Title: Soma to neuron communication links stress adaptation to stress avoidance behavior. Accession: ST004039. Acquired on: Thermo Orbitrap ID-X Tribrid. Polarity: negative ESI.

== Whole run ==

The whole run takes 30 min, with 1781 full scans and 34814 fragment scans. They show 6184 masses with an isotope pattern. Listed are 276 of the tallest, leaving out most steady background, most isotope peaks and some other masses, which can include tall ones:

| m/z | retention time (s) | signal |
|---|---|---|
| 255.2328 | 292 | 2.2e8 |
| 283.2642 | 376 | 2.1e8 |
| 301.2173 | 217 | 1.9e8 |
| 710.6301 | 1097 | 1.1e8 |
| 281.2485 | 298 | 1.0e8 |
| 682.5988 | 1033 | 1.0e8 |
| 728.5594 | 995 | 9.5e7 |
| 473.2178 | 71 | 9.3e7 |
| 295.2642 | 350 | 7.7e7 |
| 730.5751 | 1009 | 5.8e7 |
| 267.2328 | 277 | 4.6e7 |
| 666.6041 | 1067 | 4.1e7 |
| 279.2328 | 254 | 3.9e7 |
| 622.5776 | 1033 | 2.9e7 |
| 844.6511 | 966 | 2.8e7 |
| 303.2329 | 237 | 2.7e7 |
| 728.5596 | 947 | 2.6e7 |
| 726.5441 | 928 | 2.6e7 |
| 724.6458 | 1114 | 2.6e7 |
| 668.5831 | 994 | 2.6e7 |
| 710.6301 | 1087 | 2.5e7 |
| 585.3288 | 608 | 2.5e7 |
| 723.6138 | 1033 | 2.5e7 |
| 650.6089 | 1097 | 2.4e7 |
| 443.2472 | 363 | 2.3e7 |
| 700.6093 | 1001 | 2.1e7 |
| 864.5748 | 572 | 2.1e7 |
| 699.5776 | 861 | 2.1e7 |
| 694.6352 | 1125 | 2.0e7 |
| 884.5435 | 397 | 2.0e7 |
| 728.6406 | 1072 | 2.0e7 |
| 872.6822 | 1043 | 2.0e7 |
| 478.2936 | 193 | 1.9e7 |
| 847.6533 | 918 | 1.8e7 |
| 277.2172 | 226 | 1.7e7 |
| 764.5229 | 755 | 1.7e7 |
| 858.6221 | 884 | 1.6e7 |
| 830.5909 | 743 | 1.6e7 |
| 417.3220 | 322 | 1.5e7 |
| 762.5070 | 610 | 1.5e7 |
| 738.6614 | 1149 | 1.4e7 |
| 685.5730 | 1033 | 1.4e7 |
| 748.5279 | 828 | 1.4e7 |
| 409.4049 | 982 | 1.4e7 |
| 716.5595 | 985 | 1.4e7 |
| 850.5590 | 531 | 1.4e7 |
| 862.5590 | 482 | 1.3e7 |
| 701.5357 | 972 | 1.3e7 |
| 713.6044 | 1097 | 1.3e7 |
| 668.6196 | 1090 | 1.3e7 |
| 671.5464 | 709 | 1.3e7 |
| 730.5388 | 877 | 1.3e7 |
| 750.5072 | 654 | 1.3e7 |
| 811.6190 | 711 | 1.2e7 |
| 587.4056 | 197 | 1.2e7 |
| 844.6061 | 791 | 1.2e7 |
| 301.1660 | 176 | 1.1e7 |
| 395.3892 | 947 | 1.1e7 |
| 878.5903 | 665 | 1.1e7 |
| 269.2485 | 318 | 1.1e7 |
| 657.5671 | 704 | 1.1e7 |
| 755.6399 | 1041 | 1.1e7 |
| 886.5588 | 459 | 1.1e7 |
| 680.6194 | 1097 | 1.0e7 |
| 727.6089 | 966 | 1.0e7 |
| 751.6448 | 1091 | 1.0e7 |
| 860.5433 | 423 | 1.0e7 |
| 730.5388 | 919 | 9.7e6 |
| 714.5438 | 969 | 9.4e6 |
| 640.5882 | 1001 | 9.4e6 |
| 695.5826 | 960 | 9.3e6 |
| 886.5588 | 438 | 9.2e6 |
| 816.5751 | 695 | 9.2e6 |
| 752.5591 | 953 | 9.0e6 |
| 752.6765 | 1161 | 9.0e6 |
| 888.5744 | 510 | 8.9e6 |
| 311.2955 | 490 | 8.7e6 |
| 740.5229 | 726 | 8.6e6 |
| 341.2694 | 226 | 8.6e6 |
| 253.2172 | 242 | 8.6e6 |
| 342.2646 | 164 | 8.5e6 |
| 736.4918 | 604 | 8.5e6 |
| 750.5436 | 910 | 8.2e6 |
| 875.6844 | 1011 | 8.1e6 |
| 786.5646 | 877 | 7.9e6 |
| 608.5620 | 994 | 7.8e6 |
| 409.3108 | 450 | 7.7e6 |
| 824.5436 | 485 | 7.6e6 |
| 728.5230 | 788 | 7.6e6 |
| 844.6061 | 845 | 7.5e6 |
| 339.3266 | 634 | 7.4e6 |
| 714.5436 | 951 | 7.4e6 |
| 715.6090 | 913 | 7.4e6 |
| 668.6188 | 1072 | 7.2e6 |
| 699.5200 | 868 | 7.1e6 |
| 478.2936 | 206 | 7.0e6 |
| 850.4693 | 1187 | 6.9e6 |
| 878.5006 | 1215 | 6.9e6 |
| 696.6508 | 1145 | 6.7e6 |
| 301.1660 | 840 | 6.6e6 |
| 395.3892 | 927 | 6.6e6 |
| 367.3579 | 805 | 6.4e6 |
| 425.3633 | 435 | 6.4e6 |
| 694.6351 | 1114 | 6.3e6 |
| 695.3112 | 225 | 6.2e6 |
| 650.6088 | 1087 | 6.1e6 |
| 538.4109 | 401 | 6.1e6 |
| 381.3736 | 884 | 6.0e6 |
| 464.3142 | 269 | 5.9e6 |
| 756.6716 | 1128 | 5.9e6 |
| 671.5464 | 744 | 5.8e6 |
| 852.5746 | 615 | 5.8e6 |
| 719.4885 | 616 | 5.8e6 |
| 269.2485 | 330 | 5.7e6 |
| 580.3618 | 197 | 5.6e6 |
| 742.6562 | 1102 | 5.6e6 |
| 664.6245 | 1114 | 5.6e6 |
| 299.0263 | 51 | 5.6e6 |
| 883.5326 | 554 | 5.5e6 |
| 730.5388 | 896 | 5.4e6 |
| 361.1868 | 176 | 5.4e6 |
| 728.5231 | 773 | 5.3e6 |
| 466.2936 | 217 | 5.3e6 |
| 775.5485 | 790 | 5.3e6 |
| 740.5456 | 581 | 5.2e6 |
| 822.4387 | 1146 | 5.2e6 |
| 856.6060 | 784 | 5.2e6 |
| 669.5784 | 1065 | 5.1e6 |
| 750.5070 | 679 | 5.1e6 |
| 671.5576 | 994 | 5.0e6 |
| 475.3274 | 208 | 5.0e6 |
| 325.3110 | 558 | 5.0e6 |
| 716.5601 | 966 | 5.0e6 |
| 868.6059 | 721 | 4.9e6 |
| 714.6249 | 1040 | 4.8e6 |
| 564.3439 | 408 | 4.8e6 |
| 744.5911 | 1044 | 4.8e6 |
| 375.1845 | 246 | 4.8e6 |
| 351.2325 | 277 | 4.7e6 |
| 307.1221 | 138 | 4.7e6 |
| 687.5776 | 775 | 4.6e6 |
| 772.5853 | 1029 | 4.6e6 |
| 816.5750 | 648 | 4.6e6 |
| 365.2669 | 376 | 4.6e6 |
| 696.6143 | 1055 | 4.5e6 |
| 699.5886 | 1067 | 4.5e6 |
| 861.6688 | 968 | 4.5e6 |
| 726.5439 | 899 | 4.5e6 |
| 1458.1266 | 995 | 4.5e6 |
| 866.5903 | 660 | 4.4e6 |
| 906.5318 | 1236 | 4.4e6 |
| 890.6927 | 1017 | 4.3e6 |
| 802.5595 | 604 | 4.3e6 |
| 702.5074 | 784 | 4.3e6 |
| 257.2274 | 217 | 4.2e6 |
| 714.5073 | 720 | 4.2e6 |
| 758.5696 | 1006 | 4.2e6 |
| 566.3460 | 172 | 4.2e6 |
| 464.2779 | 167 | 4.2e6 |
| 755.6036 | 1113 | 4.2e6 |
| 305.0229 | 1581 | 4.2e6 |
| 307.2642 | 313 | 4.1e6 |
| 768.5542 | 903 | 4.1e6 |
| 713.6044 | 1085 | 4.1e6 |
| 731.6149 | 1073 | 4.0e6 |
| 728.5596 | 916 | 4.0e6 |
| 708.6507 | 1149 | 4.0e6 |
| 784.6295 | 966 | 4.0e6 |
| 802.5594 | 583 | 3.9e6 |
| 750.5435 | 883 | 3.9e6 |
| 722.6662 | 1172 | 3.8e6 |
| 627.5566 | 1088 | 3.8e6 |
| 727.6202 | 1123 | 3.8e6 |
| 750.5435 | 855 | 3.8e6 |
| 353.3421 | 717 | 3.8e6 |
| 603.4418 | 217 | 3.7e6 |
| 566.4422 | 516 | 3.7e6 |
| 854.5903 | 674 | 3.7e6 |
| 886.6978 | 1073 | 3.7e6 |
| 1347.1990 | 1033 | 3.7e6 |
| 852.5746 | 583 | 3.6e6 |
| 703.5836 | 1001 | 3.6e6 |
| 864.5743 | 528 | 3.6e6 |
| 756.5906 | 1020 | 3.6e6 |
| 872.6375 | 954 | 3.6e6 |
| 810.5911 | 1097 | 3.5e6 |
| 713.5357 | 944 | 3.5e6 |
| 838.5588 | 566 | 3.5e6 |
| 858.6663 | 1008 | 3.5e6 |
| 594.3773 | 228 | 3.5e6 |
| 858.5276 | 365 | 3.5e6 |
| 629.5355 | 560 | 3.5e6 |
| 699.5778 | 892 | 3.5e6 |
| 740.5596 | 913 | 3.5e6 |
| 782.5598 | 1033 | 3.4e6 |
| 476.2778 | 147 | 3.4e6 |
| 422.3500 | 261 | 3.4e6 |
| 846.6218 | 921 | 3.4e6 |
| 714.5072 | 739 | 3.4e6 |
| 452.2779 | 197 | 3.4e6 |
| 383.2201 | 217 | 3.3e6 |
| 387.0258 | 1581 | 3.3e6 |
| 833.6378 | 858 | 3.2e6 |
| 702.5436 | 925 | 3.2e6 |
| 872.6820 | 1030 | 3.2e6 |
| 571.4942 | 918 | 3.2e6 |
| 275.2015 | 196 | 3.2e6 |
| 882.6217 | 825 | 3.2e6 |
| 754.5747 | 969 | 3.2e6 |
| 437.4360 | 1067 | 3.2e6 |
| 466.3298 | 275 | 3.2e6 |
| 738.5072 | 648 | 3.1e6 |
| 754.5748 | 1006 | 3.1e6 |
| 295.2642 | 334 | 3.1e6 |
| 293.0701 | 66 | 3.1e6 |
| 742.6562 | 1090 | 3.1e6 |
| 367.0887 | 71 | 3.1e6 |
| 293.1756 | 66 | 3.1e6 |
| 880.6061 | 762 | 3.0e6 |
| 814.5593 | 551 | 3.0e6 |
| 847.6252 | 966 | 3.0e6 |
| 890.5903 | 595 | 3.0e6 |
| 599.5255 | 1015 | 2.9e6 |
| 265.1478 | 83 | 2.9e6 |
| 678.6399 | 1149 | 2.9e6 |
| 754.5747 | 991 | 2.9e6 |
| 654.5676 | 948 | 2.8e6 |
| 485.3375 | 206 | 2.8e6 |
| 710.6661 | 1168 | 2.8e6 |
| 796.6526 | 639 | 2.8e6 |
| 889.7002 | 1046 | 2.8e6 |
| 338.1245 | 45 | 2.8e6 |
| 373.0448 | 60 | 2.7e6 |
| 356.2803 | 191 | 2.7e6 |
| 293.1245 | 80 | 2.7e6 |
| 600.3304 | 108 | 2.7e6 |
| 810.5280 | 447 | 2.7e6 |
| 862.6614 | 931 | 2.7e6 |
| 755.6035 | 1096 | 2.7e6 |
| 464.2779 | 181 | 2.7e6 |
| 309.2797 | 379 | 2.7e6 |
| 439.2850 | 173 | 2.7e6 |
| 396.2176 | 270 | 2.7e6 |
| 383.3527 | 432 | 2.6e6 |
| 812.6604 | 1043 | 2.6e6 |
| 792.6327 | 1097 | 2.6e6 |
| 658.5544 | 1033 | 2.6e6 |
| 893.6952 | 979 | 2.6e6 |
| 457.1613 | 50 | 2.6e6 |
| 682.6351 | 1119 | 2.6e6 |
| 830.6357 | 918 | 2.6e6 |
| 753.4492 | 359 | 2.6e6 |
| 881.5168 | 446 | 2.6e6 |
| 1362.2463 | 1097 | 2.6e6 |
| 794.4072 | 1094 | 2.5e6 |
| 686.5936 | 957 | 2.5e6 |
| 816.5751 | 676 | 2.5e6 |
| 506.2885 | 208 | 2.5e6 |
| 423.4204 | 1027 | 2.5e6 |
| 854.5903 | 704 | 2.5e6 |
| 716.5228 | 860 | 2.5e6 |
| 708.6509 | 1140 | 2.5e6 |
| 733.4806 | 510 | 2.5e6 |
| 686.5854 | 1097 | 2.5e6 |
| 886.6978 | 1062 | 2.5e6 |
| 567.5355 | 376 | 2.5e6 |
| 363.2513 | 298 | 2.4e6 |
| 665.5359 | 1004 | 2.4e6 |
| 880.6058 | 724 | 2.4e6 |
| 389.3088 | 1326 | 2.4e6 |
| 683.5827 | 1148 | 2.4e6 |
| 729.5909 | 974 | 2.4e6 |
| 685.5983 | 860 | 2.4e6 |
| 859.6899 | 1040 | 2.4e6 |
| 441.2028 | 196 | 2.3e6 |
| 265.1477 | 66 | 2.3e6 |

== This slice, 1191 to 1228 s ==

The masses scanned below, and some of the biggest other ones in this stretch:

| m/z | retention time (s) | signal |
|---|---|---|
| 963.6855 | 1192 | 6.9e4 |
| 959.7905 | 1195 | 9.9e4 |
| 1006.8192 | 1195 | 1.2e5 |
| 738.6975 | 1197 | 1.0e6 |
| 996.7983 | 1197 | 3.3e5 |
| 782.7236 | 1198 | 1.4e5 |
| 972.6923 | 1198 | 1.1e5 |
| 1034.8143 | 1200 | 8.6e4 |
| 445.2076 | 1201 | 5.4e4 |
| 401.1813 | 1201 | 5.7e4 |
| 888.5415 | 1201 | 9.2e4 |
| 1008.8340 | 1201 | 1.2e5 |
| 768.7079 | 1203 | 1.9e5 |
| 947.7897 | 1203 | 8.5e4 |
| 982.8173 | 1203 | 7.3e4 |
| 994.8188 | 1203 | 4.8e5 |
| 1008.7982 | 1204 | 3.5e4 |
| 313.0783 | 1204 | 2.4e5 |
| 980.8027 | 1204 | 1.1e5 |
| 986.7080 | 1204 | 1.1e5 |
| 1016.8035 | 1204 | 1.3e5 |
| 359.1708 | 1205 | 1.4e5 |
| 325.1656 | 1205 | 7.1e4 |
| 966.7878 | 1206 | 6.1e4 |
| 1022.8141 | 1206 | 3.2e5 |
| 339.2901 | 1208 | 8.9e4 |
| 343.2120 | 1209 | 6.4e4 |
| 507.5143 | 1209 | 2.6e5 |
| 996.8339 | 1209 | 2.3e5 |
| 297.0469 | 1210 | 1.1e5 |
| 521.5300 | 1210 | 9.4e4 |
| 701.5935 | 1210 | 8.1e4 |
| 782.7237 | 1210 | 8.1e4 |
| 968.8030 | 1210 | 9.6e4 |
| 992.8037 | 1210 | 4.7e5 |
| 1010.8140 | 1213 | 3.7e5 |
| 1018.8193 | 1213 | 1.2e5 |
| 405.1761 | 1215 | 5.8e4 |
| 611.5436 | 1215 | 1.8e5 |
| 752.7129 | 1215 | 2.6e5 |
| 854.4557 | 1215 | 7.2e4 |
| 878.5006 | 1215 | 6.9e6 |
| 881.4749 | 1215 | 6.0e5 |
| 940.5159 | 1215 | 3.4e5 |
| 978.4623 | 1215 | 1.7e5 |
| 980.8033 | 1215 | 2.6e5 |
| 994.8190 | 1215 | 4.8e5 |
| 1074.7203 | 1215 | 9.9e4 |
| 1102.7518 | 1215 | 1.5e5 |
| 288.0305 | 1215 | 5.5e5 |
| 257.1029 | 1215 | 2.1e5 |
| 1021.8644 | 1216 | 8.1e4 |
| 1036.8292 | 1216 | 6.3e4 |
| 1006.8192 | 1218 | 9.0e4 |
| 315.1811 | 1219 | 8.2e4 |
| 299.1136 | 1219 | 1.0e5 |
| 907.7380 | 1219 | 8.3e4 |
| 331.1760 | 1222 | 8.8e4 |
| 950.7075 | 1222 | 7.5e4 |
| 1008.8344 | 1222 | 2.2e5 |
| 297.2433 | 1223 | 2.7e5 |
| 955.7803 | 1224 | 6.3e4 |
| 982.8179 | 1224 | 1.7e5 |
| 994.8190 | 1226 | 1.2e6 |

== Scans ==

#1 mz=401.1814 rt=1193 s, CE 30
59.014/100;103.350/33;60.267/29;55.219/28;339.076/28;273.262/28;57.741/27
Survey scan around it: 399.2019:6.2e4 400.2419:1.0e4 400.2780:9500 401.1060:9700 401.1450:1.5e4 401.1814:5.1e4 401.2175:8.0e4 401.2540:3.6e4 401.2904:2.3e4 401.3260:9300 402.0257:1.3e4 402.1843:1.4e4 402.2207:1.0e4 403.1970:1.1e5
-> Tentative composition C19H29O9-. Much of the strong signal is not assigned to this ion. The spectrum may be mixed.

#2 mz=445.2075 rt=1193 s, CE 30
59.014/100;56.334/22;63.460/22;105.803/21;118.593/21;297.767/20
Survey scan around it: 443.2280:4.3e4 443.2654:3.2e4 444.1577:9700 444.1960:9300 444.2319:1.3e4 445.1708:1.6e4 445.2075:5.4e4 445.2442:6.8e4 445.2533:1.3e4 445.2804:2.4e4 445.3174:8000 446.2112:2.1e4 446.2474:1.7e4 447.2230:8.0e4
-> Tentative composition C21H33O10-. A better scan would help confirm this. Much of the strong signal is not assigned to this ion. The spectrum may be mixed.

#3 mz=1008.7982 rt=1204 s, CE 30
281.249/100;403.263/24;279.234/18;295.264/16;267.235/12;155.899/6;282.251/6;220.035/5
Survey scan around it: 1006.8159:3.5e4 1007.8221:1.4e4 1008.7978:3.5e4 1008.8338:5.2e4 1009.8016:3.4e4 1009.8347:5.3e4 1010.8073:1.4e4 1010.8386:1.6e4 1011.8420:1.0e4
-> Likely formula C59H112NO9P ([M-H]-, ion C59H111NO9P-). Likely class: Glycerophospholipids. The spectrum may be mixed.
Peaks: 281.249 = C18H33O2-; 295.264 = C19H35O2-; 403.263 = C21H40O5P-
Ranked candidates for C59H112NO9P [M-H]-: CCCCCCCCC=CCCCCCCCC(=O)OCC(COP(=O)(O)OCCNC(=O)CCCCCCCCCCCCCCCCC)OC(=O)CCCCCCCC=CCCCCCCCC (0.18); CCCCCCCCC=CCCCCCCCCCCCCCCCC(=O)OC(COC(=O)CCCCCCCC=CCCCCCCCC)COP(=O)(O)OCCNC(=O)CCCCCCCCC (0.03); not listed (0.79)

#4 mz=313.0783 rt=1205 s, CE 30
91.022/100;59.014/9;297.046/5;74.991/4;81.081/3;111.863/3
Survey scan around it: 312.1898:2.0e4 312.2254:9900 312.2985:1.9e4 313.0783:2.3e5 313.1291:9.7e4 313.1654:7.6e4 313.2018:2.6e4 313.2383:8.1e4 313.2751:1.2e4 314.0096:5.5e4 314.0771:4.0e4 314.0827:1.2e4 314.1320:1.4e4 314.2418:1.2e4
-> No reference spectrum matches. Candidate ion formulas, none certain: C11H21O6S2-, score 0.93. The first would be C11H22O6S2 as [M-H]-. If C11H21O6S2-: fragment formulas: 297.046 C10H17O6S2-, 91.022 C3H7OS-, 74.991 C2H3OS-, 59.014 C2H3O2-. The spectrum may be mixed.

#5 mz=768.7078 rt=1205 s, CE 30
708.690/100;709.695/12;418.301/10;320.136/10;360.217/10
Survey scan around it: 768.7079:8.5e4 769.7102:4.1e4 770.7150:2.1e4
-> The ion is C47H94NO6-.

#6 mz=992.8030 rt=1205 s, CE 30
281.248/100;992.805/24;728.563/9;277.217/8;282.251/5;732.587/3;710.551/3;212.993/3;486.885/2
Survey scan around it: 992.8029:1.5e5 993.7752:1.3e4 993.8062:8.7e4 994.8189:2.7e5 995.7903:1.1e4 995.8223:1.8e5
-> Likely formula C59H112NO8P ([M-H]-, ion C59H111NO8P-). Likely class: Glycerophospholipids.
Peaks: 277.217 = C18H29O2-; 281.248 = C18H33O2-; 992.805 = C59H111NO8P- precursor
Ranked candidates for C59H112NO8P [M-H]-: CCCCCCC=CCCCCCCCCCC(=O)NCCOP(=O)(O)OCC(COC=CCCCCCCCCCCCCCCCC)OC(=O)CCCCC=CCCCCCCCCCCC (0.15); not listed (0.85)

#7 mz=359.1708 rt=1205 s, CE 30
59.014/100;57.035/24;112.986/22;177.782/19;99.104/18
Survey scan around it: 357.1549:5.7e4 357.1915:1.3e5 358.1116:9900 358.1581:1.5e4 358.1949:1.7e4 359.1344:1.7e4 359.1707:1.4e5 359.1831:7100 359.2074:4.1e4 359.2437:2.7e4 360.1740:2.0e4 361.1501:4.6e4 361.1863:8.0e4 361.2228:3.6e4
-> Tentative composition C17H27O8-.
Peaks: 57.035 = C3H5O-; 59.014 = C2H3O2-

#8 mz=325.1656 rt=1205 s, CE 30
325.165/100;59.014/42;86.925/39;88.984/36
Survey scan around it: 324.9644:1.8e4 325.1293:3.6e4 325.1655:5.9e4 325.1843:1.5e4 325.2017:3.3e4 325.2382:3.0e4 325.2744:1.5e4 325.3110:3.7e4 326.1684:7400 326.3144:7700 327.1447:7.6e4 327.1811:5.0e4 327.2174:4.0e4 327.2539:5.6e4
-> Tentative composition C17H25O6-. Another ion of the same compound would help confirm this. The spectrum may be mixed.

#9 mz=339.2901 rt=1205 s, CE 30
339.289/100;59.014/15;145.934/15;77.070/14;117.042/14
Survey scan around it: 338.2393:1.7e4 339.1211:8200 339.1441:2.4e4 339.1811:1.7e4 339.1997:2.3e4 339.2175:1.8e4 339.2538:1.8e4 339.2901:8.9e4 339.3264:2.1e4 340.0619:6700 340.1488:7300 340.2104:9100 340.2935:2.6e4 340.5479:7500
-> Tentative composition C21H39O3-. The spectrum may be mixed.

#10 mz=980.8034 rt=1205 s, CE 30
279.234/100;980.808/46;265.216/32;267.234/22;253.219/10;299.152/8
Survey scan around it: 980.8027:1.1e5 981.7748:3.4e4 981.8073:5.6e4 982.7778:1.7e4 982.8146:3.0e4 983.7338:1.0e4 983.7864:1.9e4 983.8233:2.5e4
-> Likely formula C58H112NO8P ([M-H]-, ion C58H111NO8P-). Likely class: Glycerophospholipids. A better scan would help confirm this.
Peaks: 279.234 = C18H31O2-; 980.808 = C58H111NO8P- precursor
Ranked candidates for C58H112NO8P [M-H]-: CCCCCCCCC=CCCCCCCCC(=O)OC(COC=CCCCCCCCCCCCCC(C)C)COP(=O)(O)OCCNC(=O)CCCCCCCCCCCCCCCCC (0.12); not listed (0.88)

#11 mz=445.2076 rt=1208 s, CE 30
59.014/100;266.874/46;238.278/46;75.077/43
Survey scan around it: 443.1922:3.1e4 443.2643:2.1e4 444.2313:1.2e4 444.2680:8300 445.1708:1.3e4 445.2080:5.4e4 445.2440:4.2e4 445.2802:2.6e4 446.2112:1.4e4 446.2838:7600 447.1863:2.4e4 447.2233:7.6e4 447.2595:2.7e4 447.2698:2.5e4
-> Tentative composition C21H33O10-. A better scan would help confirm this. Much of the strong signal is not assigned to this ion. The spectrum may be mixed.

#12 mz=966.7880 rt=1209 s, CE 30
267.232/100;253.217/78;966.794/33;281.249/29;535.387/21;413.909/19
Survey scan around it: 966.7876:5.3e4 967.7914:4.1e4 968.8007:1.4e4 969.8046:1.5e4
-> Tentative composition C57H109NO8P-.

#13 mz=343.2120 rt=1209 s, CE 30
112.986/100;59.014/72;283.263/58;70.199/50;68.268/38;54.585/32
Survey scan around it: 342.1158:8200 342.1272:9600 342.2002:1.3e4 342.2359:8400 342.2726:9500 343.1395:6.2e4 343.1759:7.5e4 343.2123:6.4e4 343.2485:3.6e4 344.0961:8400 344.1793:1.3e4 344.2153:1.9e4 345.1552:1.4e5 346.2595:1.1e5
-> The ion is C18H31O6-. A better scan would help confirm this. Much of the strong signal is not assigned to this ion. The spectrum may be mixed.

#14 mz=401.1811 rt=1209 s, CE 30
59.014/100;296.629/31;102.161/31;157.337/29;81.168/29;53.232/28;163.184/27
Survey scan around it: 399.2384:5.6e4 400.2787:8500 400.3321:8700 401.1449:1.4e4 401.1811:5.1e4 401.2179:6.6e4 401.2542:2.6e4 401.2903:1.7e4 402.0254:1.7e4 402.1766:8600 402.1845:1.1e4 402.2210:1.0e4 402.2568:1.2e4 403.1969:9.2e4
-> The ion is C19H29O9-. A better scan would help confirm this. Much of the strong signal is not assigned to this ion. The spectrum may be mixed.

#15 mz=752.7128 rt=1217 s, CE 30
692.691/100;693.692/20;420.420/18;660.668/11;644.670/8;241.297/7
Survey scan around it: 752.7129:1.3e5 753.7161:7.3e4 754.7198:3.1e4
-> Likely formula C45H91NO3 ([M+CH3COO]-, ion C47H94NO5-). Likely class: Sphingolipids.
Peaks: 644.670 = C44H86NO- (C3H8O4 lost); 660.668 = C44H86NO2- (C3H8O3 lost); 692.691 = C45H90NO3- (C2H4O2 lost)

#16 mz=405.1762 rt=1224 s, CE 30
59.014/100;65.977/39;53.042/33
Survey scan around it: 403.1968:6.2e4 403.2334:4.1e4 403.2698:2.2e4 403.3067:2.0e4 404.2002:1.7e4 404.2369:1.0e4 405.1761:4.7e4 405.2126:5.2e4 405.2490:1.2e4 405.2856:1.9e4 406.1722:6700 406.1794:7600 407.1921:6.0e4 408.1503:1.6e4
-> Tentative composition C18H29O10-. The spectrum may be mixed.
Peaks: 59.014 = C2H3O2-

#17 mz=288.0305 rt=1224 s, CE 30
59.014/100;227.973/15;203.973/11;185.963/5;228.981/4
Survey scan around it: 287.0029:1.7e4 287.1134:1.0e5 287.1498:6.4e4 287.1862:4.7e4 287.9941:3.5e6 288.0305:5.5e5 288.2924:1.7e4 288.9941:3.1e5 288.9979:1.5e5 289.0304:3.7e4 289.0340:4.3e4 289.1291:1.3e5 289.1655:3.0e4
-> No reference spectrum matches. Candidate ion formulas, none certain: C7H15NO7PS-, score 0.10. The spectrum may be mixed.

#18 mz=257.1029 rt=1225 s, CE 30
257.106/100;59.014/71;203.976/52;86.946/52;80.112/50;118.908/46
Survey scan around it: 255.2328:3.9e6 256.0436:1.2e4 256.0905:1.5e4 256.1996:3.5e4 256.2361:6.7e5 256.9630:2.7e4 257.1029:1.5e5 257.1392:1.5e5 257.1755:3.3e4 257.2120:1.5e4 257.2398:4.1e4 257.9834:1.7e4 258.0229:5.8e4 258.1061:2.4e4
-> The ion is C12H17O6-. A better scan would help confirm this. The spectrum may be mixed.

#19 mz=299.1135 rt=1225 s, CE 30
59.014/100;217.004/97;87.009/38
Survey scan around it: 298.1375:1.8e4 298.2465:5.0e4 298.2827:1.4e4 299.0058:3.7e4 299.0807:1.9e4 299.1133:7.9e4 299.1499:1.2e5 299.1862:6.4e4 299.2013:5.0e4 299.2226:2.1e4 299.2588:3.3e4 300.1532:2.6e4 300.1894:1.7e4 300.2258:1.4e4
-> The ion is C14H19O7-. A better scan would help confirm this. The spectrum may be mixed.
Peaks: 59.014 = C2H3O2-; 87.009 = C3H3O3-

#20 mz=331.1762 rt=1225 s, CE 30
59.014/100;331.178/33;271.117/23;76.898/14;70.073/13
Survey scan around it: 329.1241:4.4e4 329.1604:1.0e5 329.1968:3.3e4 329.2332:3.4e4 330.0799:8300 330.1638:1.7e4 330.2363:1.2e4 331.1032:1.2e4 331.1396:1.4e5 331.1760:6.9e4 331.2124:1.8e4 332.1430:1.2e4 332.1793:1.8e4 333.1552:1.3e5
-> Tentative composition C16H27O7-. The spectrum may be mixed.
Peaks: 59.014 = C2H3O2-; 331.178 = C16H27O7- precursor

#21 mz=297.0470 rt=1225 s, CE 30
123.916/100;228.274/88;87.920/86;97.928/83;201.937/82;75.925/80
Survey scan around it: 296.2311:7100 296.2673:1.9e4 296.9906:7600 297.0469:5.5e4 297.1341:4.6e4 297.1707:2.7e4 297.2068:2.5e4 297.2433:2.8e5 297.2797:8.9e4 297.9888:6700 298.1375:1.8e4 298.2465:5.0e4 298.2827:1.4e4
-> Reads as inorganic or metal-containing ion. The spectrum may be mixed.

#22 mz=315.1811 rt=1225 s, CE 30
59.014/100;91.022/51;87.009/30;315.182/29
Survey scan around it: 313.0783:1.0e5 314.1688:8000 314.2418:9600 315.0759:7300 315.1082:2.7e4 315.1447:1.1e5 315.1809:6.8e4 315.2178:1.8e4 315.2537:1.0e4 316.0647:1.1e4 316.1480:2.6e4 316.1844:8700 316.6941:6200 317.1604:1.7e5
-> Tentative composition C16H27O6-. A better scan would help confirm this. The spectrum may be mixed.
Peaks: 59.014 = C2H3O2-; 87.009 = C3H3O3-; 315.182 = C16H27O6- precursor

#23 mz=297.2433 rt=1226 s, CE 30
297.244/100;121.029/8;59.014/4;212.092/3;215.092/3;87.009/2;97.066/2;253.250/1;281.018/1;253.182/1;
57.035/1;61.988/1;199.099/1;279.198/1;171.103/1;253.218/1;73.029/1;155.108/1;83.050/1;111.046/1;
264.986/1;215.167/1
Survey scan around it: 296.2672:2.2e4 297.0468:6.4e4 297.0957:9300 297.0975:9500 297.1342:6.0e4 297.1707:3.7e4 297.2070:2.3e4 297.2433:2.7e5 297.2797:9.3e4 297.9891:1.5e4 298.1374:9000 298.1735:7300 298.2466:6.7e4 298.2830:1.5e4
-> The ion is C18H33O3-. The spectrum may be mixed.

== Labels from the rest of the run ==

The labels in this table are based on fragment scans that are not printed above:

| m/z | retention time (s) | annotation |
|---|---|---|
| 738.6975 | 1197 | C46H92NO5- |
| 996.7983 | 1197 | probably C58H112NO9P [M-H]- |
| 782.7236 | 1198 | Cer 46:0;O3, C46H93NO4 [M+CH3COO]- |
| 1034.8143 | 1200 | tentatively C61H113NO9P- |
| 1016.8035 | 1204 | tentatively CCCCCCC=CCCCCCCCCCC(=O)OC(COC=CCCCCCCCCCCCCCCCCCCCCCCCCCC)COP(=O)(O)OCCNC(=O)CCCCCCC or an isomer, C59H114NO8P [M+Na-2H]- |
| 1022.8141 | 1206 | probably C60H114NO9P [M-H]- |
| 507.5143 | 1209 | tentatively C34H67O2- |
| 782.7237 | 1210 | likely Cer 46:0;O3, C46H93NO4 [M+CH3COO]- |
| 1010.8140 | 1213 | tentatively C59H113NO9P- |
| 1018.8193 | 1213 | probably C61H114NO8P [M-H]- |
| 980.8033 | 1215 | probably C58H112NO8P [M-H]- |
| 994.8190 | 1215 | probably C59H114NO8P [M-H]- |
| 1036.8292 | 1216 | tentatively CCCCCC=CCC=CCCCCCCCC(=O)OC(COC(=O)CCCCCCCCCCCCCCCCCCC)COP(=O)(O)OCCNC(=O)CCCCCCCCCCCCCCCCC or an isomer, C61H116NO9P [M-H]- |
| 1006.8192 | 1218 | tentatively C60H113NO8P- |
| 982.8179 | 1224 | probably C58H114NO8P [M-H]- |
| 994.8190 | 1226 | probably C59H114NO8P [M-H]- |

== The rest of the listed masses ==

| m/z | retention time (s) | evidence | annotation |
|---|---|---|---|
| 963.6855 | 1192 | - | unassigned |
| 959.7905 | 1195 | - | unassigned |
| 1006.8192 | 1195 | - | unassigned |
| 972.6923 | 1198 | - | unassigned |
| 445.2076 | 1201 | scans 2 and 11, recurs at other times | tentatively C21H33O10- (the spectrum may be mixed) (perhaps background, or a peak's tail) |
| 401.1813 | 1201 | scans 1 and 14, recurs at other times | tentatively C19H29O9- (the spectrum may be mixed) (perhaps background, or a peak's tail) |
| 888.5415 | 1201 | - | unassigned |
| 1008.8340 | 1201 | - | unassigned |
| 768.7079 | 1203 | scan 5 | probably C47H94NO6- |
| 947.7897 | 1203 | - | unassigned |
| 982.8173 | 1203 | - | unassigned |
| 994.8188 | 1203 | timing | probably [M-H]- of the molecule that gives 1016.8035 (C59H114NO8P) |
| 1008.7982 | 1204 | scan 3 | probably C59H112NO9P [M-H]- (the spectrum may be mixed) |
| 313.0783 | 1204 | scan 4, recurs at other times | unassigned (perhaps background, or a peak's tail) |
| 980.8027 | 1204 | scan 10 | probably C58H112NO8P [M-H]- |
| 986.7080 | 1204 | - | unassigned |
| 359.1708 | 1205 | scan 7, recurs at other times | tentatively C17H27O8- (perhaps background, or a peak's tail) |
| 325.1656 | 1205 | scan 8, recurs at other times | tentatively C17H25O6- (the spectrum may be mixed) (perhaps background, or a peak's tail) |
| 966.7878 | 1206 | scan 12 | tentatively C57H109NO8P- |
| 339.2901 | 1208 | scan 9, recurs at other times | tentatively C21H39O3- (the spectrum may be mixed) (perhaps background, or a peak's tail) |
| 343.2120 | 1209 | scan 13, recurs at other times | probably C18H31O6- (the spectrum may be mixed) (perhaps background, or a peak's tail) |
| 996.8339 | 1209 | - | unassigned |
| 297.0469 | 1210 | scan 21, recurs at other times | probably an inorganic or metal-containing ion (perhaps background, or a peak's tail) |
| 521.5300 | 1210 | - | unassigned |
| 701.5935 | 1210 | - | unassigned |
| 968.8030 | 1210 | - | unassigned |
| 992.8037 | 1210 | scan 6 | probably C59H112NO8P [M-H]- |
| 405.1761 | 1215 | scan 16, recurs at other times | tentatively C18H29O10- (the spectrum may be mixed) (perhaps background, or a peak's tail) |
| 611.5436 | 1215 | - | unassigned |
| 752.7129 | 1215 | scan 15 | probably C45H91NO3 [M+CH3COO]- |
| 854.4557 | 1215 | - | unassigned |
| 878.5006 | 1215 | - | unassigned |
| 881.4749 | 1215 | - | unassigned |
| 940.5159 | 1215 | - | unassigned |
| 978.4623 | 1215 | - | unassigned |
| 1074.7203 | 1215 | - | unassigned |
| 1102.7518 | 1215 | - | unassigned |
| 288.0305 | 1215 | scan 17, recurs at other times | unassigned (perhaps background, or a peak's tail) |
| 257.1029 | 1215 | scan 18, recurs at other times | probably C12H17O6- (the spectrum may be mixed) (perhaps background, or a peak's tail) |
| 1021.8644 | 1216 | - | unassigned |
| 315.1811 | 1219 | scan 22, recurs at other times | tentatively C16H27O6- (the spectrum may be mixed) (perhaps background, or a peak's tail) |
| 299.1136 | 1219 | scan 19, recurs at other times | probably C14H19O7- (the spectrum may be mixed) (perhaps background, or a peak's tail) |
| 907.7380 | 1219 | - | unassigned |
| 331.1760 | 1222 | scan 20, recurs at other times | tentatively C16H27O7- (the spectrum may be mixed) (perhaps background, or a peak's tail) |
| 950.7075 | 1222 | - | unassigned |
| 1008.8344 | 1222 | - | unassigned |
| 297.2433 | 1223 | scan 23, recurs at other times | probably C18H33O3- (the spectrum may be mixed) (perhaps background, or a peak's tail) |
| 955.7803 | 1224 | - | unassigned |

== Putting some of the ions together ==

- At 1204 s, 2 masses probably come from one molecule, tentatively CCCCCCC=CCCCCCCCCCC(=O)OC(COC=CCCCCCCCCCCCCCCCCCCCCCCCCCC)COP(=O)(O)OCCNC(=O)CCCCCCC or an isomer (C59H114NO8P): 1016.8035 [M+Na-2H]- and 994.8188 [M-H]-.